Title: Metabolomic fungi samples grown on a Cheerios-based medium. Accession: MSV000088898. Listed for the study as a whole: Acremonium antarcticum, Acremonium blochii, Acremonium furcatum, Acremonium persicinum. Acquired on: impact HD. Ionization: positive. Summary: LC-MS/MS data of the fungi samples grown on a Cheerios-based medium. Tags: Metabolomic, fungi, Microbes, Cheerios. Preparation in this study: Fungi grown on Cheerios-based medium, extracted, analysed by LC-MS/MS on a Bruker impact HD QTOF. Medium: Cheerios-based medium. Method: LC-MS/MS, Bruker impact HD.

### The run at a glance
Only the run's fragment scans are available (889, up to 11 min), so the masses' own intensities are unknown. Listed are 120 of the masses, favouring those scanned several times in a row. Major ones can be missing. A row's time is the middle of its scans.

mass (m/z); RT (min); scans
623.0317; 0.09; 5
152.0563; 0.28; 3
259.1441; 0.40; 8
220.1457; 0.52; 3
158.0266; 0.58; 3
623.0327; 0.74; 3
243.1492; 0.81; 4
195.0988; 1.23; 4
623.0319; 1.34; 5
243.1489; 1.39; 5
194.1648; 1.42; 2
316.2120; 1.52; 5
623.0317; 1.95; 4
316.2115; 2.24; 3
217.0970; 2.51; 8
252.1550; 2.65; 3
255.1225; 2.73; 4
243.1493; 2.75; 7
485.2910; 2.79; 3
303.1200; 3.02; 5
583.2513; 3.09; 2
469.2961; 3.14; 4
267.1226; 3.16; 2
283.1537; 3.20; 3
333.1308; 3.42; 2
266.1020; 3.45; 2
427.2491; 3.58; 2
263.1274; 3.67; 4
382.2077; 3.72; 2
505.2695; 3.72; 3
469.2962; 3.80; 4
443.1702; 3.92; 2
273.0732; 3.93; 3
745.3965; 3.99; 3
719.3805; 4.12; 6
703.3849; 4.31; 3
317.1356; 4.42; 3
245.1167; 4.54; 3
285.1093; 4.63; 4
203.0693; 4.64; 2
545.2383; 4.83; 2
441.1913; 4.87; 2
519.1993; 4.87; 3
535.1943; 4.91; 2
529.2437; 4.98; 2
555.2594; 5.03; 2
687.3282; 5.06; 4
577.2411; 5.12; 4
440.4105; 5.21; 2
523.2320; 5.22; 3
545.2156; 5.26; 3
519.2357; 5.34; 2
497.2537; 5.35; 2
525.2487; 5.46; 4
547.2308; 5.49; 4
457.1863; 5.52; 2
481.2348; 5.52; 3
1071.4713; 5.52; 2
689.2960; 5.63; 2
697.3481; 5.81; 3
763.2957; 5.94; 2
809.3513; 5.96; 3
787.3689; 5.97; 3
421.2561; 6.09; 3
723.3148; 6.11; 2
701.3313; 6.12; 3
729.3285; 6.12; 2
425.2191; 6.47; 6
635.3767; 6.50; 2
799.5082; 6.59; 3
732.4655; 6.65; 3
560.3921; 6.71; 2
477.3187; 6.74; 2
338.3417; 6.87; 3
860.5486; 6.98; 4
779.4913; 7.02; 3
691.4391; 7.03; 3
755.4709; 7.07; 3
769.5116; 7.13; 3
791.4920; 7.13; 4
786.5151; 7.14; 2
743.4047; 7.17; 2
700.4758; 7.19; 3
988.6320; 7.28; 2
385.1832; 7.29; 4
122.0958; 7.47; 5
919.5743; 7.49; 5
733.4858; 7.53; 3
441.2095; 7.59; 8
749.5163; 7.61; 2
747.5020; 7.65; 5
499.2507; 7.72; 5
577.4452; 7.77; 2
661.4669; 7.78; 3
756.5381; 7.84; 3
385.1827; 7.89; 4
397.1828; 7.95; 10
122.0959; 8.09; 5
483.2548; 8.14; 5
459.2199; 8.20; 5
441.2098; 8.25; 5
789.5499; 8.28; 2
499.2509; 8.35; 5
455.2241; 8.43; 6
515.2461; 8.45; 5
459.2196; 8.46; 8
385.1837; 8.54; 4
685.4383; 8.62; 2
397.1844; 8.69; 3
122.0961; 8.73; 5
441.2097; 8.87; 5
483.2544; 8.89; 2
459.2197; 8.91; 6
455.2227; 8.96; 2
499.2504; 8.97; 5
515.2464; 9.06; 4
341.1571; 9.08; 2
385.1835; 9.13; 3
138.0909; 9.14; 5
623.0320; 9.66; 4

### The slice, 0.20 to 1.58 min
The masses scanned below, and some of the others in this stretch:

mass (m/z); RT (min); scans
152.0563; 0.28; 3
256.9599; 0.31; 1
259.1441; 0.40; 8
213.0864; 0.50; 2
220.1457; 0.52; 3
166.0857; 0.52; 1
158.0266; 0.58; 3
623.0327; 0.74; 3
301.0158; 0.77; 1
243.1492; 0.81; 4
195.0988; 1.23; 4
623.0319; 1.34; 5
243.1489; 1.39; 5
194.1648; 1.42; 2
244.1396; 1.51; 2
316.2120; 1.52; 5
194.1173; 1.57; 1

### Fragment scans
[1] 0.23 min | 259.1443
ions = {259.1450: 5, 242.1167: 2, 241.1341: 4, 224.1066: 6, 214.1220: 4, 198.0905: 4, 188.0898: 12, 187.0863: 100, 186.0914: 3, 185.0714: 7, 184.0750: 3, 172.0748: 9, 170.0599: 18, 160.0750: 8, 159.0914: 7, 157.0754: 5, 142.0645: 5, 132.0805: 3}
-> Ion C15H19N2O2+, likely [M+H]+ of C15H18N2O2; structure open.
Peak formulas, by exact mass:
142.0645: C10H8N+ (loss of C5H11NO2)
157.0754: C10H9N2+ (loss of C5H10O2)
159.0914: C10H11N2+ (loss of C5H8O2)
160.0750: C10H10NO+ (loss of C5H9NO)
170.0599: C11H8NO+ (loss of C4H11NO)
172.0748: C11H10NO+ (loss of C4H9NO)
185.0714: C11H9N2O+ (loss of C4H10O)
187.0863: C11H11N2O+ (loss of C4H8O)
214.1220: C14H16NO+ (loss of CH3NO)
224.1066: C15H14NO+ (loss of H2O + NH3)
259.1450: C15H19N2O2+ (precursor)

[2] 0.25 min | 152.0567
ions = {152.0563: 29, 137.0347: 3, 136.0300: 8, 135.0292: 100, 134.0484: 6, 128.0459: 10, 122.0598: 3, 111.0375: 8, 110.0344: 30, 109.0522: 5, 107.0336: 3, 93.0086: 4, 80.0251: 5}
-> Level 2: guanine | C5H5N5O | [M+H]+ | Nc1nc(O)c2[nH]cnc2n1. (Imidazopyrimidines).
Peak formulas, by exact mass:
110.0344: C4H4N3O+ (loss of CH2N2)
135.0292: C5H3N4O+ (loss of NH3)
152.0563: C5H6N5O+ (precursor)

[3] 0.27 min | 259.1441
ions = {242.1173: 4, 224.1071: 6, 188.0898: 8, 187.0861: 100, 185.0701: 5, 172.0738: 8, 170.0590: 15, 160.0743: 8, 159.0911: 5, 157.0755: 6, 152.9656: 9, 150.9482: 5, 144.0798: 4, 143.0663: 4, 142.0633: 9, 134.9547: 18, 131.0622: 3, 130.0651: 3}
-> Ion C15H19N2O2+, likely [M+H]+ of C15H18N2O2; structure open.
Peak formulas, by exact mass:
157.0755: C10H9N2+ (loss of C5H10O2)
159.0911: C10H11N2+ (loss of C5H8O2)
160.0743: C10H10NO+ (loss of C5H9NO)
170.0590: C11H8NO+ (loss of C4H11NO)
185.0701: C11H9N2O+ (loss of C4H10O)
187.0861: C11H11N2O+ (loss of C4H8O)
224.1071: C15H14NO+ (loss of H2O + NH3)
242.1173: C15H16NO2+ (loss of NH3)

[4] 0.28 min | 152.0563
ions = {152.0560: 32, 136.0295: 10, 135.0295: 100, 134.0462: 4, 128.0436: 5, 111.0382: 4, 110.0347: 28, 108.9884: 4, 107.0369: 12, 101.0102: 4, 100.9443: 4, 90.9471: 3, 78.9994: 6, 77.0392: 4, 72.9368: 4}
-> The ion is C5H6N5O+. Class: Imidazopyrimidines. A better scan would help confirm this.
Peak formulas, by exact mass:
110.0347: C4H4N3O+ (loss of CH2N2)
135.0295: C5H3N4O+ (loss of NH3)
152.0560: C5H6N5O+ (precursor)

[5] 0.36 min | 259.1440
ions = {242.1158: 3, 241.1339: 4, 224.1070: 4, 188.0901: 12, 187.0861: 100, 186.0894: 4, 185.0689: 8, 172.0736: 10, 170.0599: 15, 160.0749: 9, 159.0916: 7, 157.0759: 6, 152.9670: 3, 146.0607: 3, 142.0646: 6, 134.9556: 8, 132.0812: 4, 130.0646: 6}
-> Ion C15H19N2O2+, likely [M+H]+ of C15H18N2O2; structure open.
Peak formulas, by exact mass:
130.0646: C9H8N+ (loss of C6H11NO2)
132.0812: C9H10N+ (loss of C6H9NO2)
142.0646: C10H8N+ (loss of C5H11NO2)
157.0759: C10H9N2+ (loss of C5H10O2)
159.0916: C10H11N2+ (loss of C5H8O2)
160.0749: C10H10NO+ (loss of C5H9NO)
170.0599: C11H8NO+ (loss of C4H11NO)
187.0861: C11H11N2O+ (loss of C4H8O)

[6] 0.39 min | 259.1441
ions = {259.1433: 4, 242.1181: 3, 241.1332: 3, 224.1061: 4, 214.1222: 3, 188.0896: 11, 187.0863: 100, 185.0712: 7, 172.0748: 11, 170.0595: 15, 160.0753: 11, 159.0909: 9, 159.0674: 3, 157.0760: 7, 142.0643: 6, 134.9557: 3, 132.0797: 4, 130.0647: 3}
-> Ion C15H19N2O2+, likely [M+H]+ of C15H18N2O2; structure open.
Peak formulas, by exact mass:
142.0643: C10H8N+ (loss of C5H11NO2)
157.0760: C10H9N2+ (loss of C5H10O2)
159.0909: C10H11N2+ (loss of C5H8O2)
160.0753: C10H10NO+ (loss of C5H9NO)
170.0595: C11H8NO+ (loss of C4H11NO)
172.0748: C11H10NO+ (loss of C4H9NO)
185.0712: C11H9N2O+ (loss of C4H10O)
187.0863: C11H11N2O+ (loss of C4H8O)
259.1433: C15H19N2O2+ (precursor)

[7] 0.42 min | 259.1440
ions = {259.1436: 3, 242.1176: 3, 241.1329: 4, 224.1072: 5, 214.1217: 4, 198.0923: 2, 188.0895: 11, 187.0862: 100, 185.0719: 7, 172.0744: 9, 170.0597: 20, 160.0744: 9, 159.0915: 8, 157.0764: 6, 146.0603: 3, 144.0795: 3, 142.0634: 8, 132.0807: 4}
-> Ion C15H19N2O2+, likely [M+H]+ of C15H18N2O2; structure open.
Peak formulas, by exact mass:
157.0764: C10H9N2+ (loss of C5H10O2)
159.0915: C10H11N2+ (loss of C5H8O2)
160.0744: C10H10NO+ (loss of C5H9NO)
170.0597: C11H8NO+ (loss of C4H11NO)
172.0744: C11H10NO+ (loss of C4H9NO)
187.0862: C11H11N2O+ (loss of C4H8O)
224.1072: C15H14NO+ (loss of H2O + NH3)
259.1436: C15H19N2O2+ (precursor)

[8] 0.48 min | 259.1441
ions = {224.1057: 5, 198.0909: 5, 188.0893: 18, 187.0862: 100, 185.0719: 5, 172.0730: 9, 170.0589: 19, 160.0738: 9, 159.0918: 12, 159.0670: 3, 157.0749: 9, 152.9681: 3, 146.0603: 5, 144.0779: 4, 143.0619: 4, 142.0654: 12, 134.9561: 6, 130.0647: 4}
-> Ion C15H19N2O2+, likely [M+H]+ of C15H18N2O2; structure open.
Peak formulas, by exact mass:
130.0647: C9H8N+ (loss of C6H11NO2)
142.0654: C10H8N+ (loss of C5H11NO2)
146.0603: C9H8NO+ (loss of C6H11NO)
157.0749: C10H9N2+ (loss of C5H10O2)
159.0918: C10H11N2+ (loss of C5H8O2)
170.0589: C11H8NO+ (loss of C4H11NO)
187.0862: C11H11N2O+ (loss of C4H8O)
198.0909: C13H12NO+ (loss of C2H7NO)
224.1057: C15H14NO+ (loss of H2O + NH3)

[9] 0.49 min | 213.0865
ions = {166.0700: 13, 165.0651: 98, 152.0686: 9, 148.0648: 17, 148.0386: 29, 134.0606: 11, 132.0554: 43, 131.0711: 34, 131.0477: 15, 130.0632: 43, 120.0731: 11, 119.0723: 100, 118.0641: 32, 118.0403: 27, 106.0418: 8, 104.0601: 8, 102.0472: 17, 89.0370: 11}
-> No annotation.

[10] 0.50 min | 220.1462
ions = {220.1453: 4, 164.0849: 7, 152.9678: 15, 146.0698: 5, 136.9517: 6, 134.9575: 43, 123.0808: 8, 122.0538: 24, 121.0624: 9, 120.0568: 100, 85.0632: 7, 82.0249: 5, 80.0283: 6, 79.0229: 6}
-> Best ion formula, uncertain: C11H23ClNO+. This spectrum alone may not be enough to confirm it.
Peak formulas, by exact mass:
120.0568: C5H11ClN+ (loss of C6H12O)
220.1453: C11H23ClNO+ (precursor)
Chance of each structure for C11H22ClNO [M+H]+:
CC1(C)CC(O)CC(C)(C)N1CCCl (in silico): 0.11
none of these: 0.89

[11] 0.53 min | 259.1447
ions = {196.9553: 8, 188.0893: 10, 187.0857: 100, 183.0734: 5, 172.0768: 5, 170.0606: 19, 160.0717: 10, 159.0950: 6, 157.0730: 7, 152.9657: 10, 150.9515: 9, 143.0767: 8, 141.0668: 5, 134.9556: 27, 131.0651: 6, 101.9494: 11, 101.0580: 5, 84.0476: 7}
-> Ion C15H19N2O2+, likely [M+H]+ of C15H18N2O2; structure open. A better scan would help confirm this.
Peak formulas, by exact mass:
170.0606: C11H8NO+ (loss of C4H11NO)
187.0857: C11H11N2O+ (loss of C4H8O)

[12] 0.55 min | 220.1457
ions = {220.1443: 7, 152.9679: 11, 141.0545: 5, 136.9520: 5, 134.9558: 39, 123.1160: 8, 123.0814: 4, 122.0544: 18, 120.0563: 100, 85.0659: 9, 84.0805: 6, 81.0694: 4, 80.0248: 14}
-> Best ion formula, uncertain: C11H23ClNO+. This spectrum alone may not be enough to confirm it.
Peak formulas, by exact mass:
81.0694: C6H9+
84.0805: C5H10N+ (loss of C6H13ClO)
120.0563: C5H11ClN+ (loss of C6H12O)
123.1160: C9H15+
220.1443: C11H23ClNO+ (precursor)

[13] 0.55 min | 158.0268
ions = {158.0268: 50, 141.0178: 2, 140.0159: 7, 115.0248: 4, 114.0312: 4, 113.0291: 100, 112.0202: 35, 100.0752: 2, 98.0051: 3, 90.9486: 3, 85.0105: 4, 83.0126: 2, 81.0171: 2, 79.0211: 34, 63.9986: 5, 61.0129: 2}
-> Ion C6H8NO2S+, likely [M+H]+ of C6H7NO2S; structure open. A better scan would help confirm this.
Peak formulas, by exact mass:
85.0105: C4H5S+ (loss of C2H3NO2)
140.0159: C6H6NOS+ (loss of H2O)
158.0268: C6H8NO2S+ (precursor)

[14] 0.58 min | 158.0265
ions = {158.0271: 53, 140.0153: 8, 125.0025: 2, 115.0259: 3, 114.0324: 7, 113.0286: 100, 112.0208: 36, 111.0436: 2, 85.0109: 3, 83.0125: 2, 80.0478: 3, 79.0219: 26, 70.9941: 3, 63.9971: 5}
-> [M+H]+ of C6H7NO2S, probably Cc1ncsc1CC(=O)O.
Peak formulas, by exact mass:
112.0208: C5H6NS+ (loss of CH2O2)
140.0153: C6H6NOS+ (loss of H2O)
158.0271: C6H8NO2S+ (precursor)
Chance of each structure for C6H7NO2S [M+H]+:
Cc1ncsc1CC(=O)O: 0.73
none of these: 0.27

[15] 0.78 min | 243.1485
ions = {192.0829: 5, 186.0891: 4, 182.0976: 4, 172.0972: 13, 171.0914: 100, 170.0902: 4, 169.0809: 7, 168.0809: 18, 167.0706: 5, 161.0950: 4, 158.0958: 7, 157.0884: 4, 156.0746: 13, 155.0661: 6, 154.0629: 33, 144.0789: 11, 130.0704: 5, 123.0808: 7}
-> By mass alone: 171.0914 C11H11N2+, 158.0958 C11H12N+, 123.0808 C8H11O+.

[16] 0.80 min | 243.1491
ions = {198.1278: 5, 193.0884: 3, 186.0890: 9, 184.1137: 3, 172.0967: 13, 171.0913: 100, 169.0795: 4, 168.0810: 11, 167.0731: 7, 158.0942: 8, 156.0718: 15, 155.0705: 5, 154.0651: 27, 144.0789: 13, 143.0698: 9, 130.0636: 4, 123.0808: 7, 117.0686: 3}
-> Ranked ion formulas (unconfirmed): C15H19N2O+, score 0.77. If right, neutral C15H18N2O, [M+H]+. Assuming C15H19N2O+: fragments: 198.1278 C14H16N+, 171.0913 C11H11N2+, 168.0810 C12H10N+, 154.0651 C11H8N+, 123.0808 C8H11O+.

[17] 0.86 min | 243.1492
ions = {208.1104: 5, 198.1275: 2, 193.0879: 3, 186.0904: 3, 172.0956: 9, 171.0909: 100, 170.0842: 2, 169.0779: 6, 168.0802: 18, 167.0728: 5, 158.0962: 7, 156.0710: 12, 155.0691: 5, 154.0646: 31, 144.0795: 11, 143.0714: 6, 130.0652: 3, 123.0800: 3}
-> Ion C15H19N2O+, likely [M+H]+ of C15H18N2O; structure open.
Peak formulas, by exact mass:
144.0795: C10H10N+ (loss of C5H9NO)
154.0646: C11H8N+ (loss of C4H11NO)
158.0962: C11H12N+ (loss of C4H7NO)
168.0802: C12H10N+ (loss of C3H9NO)
171.0909: C11H11N2+ (loss of C4H8O)
208.1104: C15H14N+ (loss of H2O + NH3)
Chance of each structure for C15H18N2O [M+H]+:
CC1(C)OC1C1NCCc2c[nH]c3cccc1c23 (in silico): 0.13
Demethylchanoclavine, CC(=CC1c2cccc3[nH]cc(c23)CC1N)CO: 0.04
none of these: 0.83

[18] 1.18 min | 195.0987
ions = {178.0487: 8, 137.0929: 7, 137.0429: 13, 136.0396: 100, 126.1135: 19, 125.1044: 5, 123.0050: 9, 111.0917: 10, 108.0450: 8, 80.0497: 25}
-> Unassigned.

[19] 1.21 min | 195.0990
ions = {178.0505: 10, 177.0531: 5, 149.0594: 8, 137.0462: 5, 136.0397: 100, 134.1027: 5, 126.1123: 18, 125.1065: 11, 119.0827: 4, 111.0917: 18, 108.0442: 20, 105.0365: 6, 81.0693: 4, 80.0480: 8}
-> By mass alone: 125.1065 C7H13N2+.

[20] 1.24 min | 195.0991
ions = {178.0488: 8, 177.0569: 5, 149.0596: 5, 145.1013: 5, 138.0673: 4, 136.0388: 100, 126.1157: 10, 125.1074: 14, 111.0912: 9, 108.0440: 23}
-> By mass alone: 125.1074 C7H13N2+.

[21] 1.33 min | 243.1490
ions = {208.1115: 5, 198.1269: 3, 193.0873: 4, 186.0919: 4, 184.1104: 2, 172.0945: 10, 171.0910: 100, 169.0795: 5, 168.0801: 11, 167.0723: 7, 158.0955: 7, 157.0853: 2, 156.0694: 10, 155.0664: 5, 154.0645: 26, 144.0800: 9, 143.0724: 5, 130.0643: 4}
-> Ion C15H19N2O+, likely [M+H]+ of C15H18N2O; structure open.
Peak formulas, by exact mass:
130.0643: C9H8N+ (loss of C6H11NO)
144.0800: C10H10N+ (loss of C5H9NO)
154.0645: C11H8N+ (loss of C4H11NO)
158.0955: C11H12N+ (loss of C4H7NO)
168.0801: C12H10N+ (loss of C3H9NO)
171.0910: C11H11N2+ (loss of C4H8O)
208.1115: C15H14N+ (loss of H2O + NH3)
Chance of each structure for C15H18N2O [M+H]+:
CC1(C)OC1C1NCCc2c[nH]c3cccc1c23 (in silico): 0.13
Demethylchanoclavine, CC(=CC1c2cccc3[nH]cc(c23)CC1N)CO: 0.04
none of these: 0.83

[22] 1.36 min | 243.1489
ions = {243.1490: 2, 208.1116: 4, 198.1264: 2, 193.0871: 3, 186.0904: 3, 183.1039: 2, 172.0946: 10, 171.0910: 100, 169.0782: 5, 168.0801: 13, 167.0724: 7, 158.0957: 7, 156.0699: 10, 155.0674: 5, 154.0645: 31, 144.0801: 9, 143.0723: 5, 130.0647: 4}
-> Ion C15H19N2O+, likely [M+H]+ of C15H18N2O; structure open.
Peak formulas, by exact mass:
130.0647: C9H8N+ (loss of C6H11NO)
144.0801: C10H10N+ (loss of C5H9NO)
154.0645: C11H8N+ (loss of C4H11NO)
158.0957: C11H12N+ (loss of C4H7NO)
168.0801: C12H10N+ (loss of C3H9NO)
171.0910: C11H11N2+ (loss of C4H8O)
243.1490: C15H19N2O+ (precursor)
Chance of each structure for C15H18N2O [M+H]+:
CC1(C)OC1C1NCCc2c[nH]c3cccc1c23 (in silico): 0.13
Demethylchanoclavine, CC(=CC1c2cccc3[nH]cc(c23)CC1N)CO: 0.04
none of these: 0.83

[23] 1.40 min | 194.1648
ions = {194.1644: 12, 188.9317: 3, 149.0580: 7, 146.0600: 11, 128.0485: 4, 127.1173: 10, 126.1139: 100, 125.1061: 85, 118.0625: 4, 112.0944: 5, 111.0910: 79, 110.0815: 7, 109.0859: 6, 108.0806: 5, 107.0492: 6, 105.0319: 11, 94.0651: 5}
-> The ion is C11H20N3+.
Peak formulas, by exact mass:
94.0651: C6H8N+ (loss of C5H12N2)
108.0806: C7H10N+ (loss of C4H10N2)
111.0910: C6H11N2+ (loss of C5H9N)
125.1061: C7H13N2+ (loss of C4H7N)
194.1644: C11H20N3+ (precursor)

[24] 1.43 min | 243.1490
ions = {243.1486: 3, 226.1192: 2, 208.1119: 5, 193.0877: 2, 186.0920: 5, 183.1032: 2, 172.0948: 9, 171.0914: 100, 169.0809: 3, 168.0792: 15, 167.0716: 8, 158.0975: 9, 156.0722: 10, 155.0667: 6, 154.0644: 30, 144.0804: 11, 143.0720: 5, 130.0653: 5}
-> Ion C15H19N2O+, likely [M+H]+ of C15H18N2O; structure open.
Peak formulas, by exact mass:
130.0653: C9H8N+ (loss of C6H11NO)
144.0804: C10H10N+ (loss of C5H9NO)
154.0644: C11H8N+ (loss of C4H11NO)
171.0914: C11H11N2+ (loss of C4H8O)
208.1119: C15H14N+ (loss of H2O + NH3)
243.1486: C15H19N2O+ (precursor)
Chance of each structure for C15H18N2O [M+H]+:
CC1(C)OC1C1NCCc2c[nH]c3cccc1c23 (in silico): 0.13
Demethylchanoclavine, CC(=CC1c2cccc3[nH]cc(c23)CC1N)CO: 0.04
none of these: 0.83

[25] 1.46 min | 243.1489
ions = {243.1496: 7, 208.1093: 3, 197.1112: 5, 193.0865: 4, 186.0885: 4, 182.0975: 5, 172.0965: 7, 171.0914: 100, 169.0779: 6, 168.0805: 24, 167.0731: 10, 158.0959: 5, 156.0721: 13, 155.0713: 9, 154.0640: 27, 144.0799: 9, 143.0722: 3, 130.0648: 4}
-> Ion C15H19N2O+, likely [M+H]+ of C15H18N2O; structure open.
Peak formulas, by exact mass:
144.0799: C10H10N+ (loss of C5H9NO)
154.0640: C11H8N+ (loss of C4H11NO)
158.0959: C11H12N+ (loss of C4H7NO)
168.0805: C12H10N+ (loss of C3H9NO)
171.0914: C11H11N2+ (loss of C4H8O)
243.1496: C15H19N2O+ (precursor)
Chance of each structure for C15H18N2O [M+H]+:
CC1(C)OC1C1NCCc2c[nH]c3cccc1c23 (in silico): 0.13
Demethylchanoclavine, CC(=CC1c2cccc3[nH]cc(c23)CC1N)CO: 0.04
none of these: 0.83

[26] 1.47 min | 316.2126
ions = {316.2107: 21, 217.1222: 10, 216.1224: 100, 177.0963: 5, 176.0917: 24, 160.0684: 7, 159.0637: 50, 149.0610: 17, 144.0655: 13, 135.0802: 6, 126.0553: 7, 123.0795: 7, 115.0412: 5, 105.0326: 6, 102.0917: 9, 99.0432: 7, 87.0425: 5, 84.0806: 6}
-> Tentatively COC(=O)CCC(=O)OCCN1C(C)(C)CC(O)CC1(C)C or a related isomer (C16H29NO5, [M+H]+).
Peak formulas, by exact mass:
84.0806: C5H10N+
99.0432: C5H7O2+
102.0917: C5H12NO+
105.0326: C7H5O+
123.0795: C8H11O+ (loss of C8H19NO4)
126.0553: C6H8NO2+ (loss of C10H22O3)
135.0802: C9H11O+
144.0655: C6H10NO3+ (loss of C10H20O2)
176.0917: C7H14NO4+ (loss of C9H16O)
216.1224: C10H18NO4+ (loss of C6H12O)
217.1222: C14H17O2+
316.2107: C16H30NO5+ (precursor)
Chance of each structure for C16H29NO5 [M+H]+:
COC(=O)CCC(=O)OCCN1C(C)(C)CC(O)CC1(C)C: 0.41
C=C(CC(=O)OC)OOCCN1C(C)(C)CC(O)CC1(C)C: 0.07
COC(=O)CCC(=O)OCCN1C(C)(C)CCC(O)C1(C)C: 0.05
none of these: 0.47

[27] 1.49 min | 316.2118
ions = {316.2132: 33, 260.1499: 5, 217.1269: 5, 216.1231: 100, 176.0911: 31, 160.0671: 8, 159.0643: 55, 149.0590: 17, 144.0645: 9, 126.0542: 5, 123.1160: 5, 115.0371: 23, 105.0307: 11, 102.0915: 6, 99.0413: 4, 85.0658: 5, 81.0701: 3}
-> Tentatively COC(=O)CCC(=O)OCCN1C(C)(C)CC(O)CC1(C)C (C16H29NO5, [M+H]+).
Peak formulas, by exact mass:
102.0915: C5H12NO+
123.1160: C9H15+ (loss of C7H15NO5)
126.0542: C6H8NO2+ (loss of C10H22O3)
144.0645: C6H10NO3+ (loss of C10H20O2)
149.0590: C9H9O2+
159.0643: C7H11O4+ (loss of C9H19NO)
176.0911: C7H14NO4+ (loss of C9H16O)
216.1231: C10H18NO4+ (loss of C6H12O)
260.1499: C12H22NO5+ (loss of C4H8)
316.2132: C16H30NO5+ (precursor)
Chance of each structure for C16H29NO5 [M+H]+:
COC(=O)CCC(=O)OCCN1C(C)(C)CC(O)CC1(C)C: 0.53
C=C(CC(=O)OC)OOCCN1C(C)(C)CC(O)CC1(C)C: 0.06
COC(=O)CCC(=O)OCCN1C(C)(C)CCC(O)C1(C)C: 0.03
none of these: 0.38

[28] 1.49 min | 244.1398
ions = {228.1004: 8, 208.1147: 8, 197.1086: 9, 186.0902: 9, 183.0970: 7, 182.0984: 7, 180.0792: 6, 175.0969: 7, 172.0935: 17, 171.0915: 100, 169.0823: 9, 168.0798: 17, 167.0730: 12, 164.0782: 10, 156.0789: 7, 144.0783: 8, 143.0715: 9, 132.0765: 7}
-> No annotation.

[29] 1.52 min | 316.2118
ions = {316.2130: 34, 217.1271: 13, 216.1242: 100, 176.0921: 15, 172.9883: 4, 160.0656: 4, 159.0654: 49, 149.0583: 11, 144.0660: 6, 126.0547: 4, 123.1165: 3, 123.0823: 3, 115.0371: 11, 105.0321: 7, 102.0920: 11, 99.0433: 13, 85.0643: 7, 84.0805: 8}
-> The ion is C16H30NO5+. A better scan would help confirm this.

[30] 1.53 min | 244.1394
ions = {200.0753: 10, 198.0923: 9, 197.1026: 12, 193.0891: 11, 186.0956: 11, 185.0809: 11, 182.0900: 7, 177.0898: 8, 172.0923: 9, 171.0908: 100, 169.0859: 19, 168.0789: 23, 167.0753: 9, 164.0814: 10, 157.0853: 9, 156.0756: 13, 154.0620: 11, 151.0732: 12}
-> By mass alone: 156.0756 C6H10N3O2+.

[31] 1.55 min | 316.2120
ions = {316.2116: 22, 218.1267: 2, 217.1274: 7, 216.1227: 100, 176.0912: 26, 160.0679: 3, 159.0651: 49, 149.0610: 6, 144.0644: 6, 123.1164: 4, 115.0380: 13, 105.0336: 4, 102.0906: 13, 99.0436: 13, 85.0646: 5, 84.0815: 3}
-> Tentatively COC(=O)CCC(=O)OCCN1C(C)(C)CC(O)CC1(C)C (C16H29NO5, [M+H]+).
Peak formulas, by exact mass:
85.0646: C5H9O+
99.0436: C5H7O2+
102.0906: C5H12NO+
115.0380: C5H7O3+
123.1164: C9H15+ (loss of C7H15NO5)
144.0644: C6H10NO3+ (loss of C10H20O2)
159.0651: C7H11O4+ (loss of C9H19NO)
176.0912: C7H14NO4+ (loss of C9H16O)
216.1227: C10H18NO4+ (loss of C6H12O)
316.2116: C16H30NO5+ (precursor)
Chance of each structure for C16H29NO5 [M+H]+:
COC(=O)CCC(=O)OCCN1C(C)(C)CC(O)CC1(C)C: 0.54
C=C(CC(=O)OC)OOCCN1C(C)(C)CC(O)CC1(C)C: 0.06
COC(=O)CCC(=O)OCCN1C(C)(C)CCC(O)C1(C)C: 0.03
none of these: 0.37

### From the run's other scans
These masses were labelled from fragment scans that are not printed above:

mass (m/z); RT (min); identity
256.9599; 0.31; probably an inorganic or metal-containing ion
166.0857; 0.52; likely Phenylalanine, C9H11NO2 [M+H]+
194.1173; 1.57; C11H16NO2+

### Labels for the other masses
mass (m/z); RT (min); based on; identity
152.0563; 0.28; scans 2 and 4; putatively guanine, C5H5N5O [M+H]+
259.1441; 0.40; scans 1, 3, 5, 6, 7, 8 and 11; probably C15H18N2O2 [M+H]+
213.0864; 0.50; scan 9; unknown
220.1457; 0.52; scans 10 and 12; tentatively C11H23ClNO+
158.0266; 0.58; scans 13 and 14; likely Cc1ncsc1CC(=O)O, C6H7NO2S [M+H]+
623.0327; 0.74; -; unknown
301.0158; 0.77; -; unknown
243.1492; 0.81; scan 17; probably C15H18N2O [M+H]+
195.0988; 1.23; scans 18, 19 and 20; unknown
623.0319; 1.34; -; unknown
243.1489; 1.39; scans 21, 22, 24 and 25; probably C15H18N2O [M+H]+
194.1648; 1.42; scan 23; C11H20N3+
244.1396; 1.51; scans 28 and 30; unknown
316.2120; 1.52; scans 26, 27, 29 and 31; tentatively COC(=O)CCC(=O)OCCN1C(C)(C)CC(O)CC1(C)C or an isomer, C16H29NO5 [M+H]+, usually a lab contaminant